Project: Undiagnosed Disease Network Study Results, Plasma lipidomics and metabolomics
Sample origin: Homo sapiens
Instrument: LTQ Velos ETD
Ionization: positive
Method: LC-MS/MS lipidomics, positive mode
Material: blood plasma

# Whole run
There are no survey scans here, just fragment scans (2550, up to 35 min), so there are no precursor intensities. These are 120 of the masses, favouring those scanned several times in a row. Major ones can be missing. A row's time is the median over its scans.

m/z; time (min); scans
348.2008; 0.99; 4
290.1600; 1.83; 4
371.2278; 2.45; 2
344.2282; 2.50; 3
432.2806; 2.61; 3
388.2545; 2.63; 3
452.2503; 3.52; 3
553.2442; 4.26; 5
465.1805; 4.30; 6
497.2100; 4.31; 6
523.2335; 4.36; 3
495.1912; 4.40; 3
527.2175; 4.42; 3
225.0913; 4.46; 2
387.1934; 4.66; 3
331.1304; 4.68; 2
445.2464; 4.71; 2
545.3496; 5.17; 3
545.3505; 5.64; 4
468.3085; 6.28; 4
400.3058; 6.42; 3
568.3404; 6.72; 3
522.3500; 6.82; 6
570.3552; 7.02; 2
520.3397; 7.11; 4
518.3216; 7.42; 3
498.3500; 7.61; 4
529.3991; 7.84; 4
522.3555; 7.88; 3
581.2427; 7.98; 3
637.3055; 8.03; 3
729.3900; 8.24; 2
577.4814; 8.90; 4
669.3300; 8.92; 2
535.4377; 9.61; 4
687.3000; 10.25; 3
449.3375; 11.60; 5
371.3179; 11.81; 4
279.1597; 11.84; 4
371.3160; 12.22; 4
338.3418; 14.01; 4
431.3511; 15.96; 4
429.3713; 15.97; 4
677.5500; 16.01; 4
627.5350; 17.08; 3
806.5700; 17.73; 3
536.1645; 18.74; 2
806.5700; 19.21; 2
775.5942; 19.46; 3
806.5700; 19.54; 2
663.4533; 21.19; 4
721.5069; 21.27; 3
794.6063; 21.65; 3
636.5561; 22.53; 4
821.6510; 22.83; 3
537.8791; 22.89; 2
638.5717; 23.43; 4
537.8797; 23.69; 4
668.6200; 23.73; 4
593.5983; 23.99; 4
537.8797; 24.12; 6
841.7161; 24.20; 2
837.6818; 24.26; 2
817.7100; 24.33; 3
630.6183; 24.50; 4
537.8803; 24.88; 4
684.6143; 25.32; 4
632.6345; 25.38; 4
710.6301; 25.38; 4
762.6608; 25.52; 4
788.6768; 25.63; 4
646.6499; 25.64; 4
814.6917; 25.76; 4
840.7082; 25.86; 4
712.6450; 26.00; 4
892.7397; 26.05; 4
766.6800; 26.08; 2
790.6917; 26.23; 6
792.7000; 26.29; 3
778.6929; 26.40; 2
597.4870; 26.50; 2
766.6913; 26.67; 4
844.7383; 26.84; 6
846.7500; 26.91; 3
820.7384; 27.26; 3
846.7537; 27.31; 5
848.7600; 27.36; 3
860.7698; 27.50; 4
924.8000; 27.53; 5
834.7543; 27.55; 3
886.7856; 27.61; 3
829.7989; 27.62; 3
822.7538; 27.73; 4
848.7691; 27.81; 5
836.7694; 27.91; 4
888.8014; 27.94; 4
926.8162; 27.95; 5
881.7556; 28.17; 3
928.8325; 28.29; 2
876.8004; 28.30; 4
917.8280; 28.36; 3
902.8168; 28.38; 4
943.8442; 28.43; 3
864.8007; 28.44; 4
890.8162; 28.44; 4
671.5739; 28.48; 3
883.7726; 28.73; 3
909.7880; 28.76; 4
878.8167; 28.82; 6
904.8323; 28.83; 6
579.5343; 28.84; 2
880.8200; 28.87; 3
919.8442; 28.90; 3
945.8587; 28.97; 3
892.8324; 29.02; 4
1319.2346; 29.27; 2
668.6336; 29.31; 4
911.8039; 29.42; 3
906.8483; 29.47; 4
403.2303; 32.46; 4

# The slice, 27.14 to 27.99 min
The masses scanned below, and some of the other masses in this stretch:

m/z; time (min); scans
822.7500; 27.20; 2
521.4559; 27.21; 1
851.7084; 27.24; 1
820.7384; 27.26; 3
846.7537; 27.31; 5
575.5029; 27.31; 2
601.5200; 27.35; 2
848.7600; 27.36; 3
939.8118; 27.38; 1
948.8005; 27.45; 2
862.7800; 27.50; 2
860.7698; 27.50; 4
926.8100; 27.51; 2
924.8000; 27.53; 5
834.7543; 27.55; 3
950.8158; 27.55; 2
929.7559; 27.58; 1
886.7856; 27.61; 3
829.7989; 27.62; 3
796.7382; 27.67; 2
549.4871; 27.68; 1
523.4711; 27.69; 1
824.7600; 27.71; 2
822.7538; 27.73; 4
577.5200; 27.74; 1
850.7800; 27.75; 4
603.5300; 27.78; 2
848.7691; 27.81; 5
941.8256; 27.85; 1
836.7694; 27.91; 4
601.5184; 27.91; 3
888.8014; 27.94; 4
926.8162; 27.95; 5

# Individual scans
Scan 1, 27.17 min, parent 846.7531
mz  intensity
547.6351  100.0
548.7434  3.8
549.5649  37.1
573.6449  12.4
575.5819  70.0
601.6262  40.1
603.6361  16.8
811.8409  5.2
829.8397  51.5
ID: The ion is C53H100NO6+. This scan alone may not settle the call.

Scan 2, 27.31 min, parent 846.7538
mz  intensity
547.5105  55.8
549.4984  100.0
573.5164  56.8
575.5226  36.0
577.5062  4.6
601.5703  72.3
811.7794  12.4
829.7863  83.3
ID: Tentative composition C53H100NO6+.

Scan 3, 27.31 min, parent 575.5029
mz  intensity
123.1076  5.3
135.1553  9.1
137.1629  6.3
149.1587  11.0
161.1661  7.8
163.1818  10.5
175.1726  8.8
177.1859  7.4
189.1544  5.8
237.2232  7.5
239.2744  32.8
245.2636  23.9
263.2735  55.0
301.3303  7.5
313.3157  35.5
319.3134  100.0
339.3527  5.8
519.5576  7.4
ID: The ion is C37H67O4+. This scan alone may not settle the call.

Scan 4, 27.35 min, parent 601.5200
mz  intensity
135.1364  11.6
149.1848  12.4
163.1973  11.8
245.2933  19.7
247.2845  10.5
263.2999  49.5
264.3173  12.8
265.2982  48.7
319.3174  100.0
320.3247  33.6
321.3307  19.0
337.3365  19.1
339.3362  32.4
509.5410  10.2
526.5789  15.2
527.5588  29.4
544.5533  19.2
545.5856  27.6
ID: Tentative composition C39H69O4+. This scan alone may not settle the call.

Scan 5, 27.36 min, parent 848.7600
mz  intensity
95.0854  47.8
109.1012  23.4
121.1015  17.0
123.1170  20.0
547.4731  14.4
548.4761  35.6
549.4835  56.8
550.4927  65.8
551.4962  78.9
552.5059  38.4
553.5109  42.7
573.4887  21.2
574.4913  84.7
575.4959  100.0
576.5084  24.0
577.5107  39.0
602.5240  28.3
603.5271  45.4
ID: The ion is C53H100NO6+. What was isolated is the M+2 isotope of that ion.

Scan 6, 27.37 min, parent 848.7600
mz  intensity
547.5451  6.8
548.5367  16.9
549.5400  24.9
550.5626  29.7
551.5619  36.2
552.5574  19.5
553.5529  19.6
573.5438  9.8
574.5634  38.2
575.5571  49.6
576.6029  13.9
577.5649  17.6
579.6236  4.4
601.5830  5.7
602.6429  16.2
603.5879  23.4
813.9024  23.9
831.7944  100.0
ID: Tentative composition C53H100NO6+. What was isolated is the M+2 isotope of that ion.

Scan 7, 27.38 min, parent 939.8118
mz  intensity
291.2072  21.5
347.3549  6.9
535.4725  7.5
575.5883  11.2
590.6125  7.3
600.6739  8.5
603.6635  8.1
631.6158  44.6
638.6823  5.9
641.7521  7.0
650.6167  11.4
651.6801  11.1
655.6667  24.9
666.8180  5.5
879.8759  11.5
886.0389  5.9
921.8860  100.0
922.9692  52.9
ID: Tentative composition C59H107N2O6+. Another ion of the same compound would help confirm this.

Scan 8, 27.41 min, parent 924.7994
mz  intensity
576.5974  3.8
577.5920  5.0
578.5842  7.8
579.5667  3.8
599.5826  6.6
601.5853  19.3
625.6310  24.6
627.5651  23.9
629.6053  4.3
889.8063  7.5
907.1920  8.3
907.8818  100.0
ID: Tentative composition C59H106NO6+. Some main peaks are unassigned, so the spectrum may be mixed.

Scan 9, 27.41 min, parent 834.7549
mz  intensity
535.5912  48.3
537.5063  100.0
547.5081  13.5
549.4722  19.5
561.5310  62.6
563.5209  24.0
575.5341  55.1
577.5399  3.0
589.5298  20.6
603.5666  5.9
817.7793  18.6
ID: The ion is C52H100NO6+. This scan alone may not settle the call.

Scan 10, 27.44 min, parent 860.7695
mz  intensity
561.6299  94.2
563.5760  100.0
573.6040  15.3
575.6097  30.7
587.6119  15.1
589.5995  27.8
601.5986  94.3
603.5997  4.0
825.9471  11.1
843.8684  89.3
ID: Tentative composition C54H102NO6+. This scan alone may not settle the call.

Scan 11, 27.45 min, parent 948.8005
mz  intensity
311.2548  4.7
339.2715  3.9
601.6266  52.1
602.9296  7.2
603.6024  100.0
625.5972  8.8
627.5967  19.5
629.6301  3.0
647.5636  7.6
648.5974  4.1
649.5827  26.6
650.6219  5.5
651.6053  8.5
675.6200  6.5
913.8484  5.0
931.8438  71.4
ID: Tentative composition C61H106NO6+.

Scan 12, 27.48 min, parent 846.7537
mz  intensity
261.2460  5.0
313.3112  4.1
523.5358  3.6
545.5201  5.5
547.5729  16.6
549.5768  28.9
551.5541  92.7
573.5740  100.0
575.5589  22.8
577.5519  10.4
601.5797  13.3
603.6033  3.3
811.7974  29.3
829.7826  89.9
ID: Tentative composition C53H100NO6+.

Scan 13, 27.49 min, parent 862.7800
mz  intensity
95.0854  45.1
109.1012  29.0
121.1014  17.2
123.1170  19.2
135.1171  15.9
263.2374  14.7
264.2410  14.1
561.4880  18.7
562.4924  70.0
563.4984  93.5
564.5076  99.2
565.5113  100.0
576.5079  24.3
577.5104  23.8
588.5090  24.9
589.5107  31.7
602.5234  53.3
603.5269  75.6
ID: Tentative composition C54H102NO6+. What was isolated is the M+2 isotope of that ion.

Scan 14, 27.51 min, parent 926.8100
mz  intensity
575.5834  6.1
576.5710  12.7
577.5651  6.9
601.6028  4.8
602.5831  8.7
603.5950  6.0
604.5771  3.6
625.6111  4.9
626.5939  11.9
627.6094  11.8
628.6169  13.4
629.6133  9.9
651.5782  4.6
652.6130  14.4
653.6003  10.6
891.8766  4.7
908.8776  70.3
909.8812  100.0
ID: The ion is C59H106NO6+. What was isolated is the M+2 isotope of that ion.

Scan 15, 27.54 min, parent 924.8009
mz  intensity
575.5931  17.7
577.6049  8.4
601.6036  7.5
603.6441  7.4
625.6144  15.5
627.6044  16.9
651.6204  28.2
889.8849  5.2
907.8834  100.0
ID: Tentative composition C59H106NO6+. Some main peaks are unassigned, so the spectrum may be mixed.

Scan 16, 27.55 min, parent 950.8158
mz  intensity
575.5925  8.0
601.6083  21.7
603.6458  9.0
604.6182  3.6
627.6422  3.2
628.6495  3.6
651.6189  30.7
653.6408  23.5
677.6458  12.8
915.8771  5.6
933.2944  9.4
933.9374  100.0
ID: The ion is C61H108NO6+. This scan alone may not settle the call. Some main peaks are unassigned, so the spectrum may be mixed.

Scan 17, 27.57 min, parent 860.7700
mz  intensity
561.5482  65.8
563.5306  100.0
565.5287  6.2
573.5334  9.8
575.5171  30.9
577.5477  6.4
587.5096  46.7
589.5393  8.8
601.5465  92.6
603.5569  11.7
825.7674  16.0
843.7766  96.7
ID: Tentative composition C54H102NO6+. Confidence 0.84.

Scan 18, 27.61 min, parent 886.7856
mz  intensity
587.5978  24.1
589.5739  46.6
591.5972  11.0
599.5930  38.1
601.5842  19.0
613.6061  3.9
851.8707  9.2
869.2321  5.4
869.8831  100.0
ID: Tentative composition C56H104NO6+.

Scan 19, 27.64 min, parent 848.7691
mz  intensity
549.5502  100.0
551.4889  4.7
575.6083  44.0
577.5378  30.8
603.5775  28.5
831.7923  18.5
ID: The ion is C53H102NO6+. This scan alone may not settle the call.

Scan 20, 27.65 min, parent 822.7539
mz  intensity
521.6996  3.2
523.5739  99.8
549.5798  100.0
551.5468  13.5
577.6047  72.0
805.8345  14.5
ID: The ion is C51H100NO6+. This scan alone may not settle the call.

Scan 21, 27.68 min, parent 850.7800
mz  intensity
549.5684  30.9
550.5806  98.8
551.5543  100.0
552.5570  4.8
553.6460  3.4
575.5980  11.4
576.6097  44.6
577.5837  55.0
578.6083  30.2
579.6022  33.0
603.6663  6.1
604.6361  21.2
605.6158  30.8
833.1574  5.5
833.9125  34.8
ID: Tentative composition C53H102NO6+. What was isolated is the M+2 isotope of that ion.

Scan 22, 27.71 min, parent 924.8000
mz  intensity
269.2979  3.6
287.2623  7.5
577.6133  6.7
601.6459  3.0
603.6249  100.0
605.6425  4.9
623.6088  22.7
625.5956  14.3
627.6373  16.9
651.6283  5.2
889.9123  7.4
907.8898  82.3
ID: Tentative composition C59H106NO6+. This scan alone may not settle the call.

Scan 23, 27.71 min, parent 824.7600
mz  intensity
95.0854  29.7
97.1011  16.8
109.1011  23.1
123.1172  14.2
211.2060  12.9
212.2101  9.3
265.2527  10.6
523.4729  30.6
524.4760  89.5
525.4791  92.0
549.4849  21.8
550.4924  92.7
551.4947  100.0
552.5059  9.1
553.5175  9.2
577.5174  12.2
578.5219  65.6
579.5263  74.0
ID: Tentative composition C51H100NO6+. What was isolated is the M+2 isotope of that ion.

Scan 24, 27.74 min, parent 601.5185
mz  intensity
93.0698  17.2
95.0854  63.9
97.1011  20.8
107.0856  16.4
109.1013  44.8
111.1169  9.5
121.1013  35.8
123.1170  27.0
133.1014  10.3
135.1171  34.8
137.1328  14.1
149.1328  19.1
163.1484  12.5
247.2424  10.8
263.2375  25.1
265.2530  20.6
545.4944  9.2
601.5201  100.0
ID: C39H69O4+; most likely C39H70O5 as [M+H-H2O]+. No structure assigned. Confidence 0.85.

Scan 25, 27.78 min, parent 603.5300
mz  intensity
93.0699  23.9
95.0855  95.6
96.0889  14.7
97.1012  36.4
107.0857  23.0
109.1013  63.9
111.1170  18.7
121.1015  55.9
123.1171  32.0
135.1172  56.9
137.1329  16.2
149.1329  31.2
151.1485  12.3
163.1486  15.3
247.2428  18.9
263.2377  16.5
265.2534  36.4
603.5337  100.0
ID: Small ions: 135.1172 C10H15+, 121.1015 C9H13+, 109.1013 C8H13+, 97.1012 C7H13+, 95.0855 C7H11+. Formula candidates: C34H71N2O6+, score 0.69.

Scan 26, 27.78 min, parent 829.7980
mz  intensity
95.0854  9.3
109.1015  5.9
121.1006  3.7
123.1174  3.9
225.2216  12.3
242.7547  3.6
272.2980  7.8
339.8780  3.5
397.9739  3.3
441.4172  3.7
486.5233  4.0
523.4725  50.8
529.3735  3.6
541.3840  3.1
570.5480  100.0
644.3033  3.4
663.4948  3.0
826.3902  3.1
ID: Small ions: 109.1015 C8H13+, 95.0854 C7H11+.

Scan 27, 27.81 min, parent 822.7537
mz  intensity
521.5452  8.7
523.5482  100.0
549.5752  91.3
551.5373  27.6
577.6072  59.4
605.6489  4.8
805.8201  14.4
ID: The ion is C51H100NO6+. This scan alone may not settle the call.

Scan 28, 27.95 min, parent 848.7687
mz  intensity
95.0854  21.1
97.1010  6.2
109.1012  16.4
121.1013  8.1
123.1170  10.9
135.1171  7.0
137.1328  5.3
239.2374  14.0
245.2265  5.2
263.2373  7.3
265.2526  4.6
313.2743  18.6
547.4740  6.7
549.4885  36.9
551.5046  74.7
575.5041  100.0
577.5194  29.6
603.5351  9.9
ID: Level 3: TG 50:2 | C53H98O6 | [M+NH4]+.

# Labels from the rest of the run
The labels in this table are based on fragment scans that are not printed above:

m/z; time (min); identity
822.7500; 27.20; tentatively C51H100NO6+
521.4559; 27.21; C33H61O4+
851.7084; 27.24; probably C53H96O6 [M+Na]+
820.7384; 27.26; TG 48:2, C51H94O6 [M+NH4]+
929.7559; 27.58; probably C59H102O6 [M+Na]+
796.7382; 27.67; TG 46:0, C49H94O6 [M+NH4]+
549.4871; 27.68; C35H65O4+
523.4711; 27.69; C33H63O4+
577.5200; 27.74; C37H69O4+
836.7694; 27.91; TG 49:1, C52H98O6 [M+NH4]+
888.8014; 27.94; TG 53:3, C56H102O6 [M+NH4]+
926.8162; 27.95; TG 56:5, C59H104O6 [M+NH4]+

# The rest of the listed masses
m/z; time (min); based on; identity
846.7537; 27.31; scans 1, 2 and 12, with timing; probably [M+NH4]+ of the molecule that gives 851.7084 (C53H96O6)
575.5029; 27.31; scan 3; probably C37H67O4+
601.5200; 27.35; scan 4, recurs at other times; tentatively C39H69O4+ (perhaps background, or a peak's tail)
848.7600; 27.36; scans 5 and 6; perhaps an isotope peak of C53H100NO6+
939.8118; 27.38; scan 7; tentatively C59H107N2O6+
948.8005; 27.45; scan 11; tentatively C61H106NO6+
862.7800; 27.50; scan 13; perhaps an isotope peak of C54H102NO6+
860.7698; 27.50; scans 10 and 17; tentatively C54H102NO6+
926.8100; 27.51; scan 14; perhaps an isotope peak of C59H106NO6+
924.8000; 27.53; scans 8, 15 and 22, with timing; probably [M+NH4]+ of the molecule that gives 929.7559 (C59H102O6)
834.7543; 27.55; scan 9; probably C52H100NO6+
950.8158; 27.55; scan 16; probably C61H108NO6+ (the spectrum may be mixed)
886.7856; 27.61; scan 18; tentatively C56H104NO6+
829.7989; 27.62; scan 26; unknown
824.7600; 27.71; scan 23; perhaps an isotope peak of C51H100NO6+
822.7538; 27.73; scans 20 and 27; probably C51H100NO6+
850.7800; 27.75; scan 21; perhaps an isotope peak of C53H102NO6+
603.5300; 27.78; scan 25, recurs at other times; unknown (perhaps background, or a peak's tail)
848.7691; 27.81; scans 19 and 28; TG 50:2, C53H98O6 [M+NH4]+
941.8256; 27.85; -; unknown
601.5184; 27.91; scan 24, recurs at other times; probably C39H70O5 [M+H-H2O]+ (perhaps background, or a peak's tail)

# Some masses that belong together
- At 27.24 min, 2 masses probably come from one molecule, C53H96O6: 851.7084 [M+Na]+ and 846.7537 [M+NH4]+.
- At 27.58 min, 2 masses probably come from one molecule, C59H102O6: 929.7559 [M+Na]+ and 924.8000 [M+NH4]+.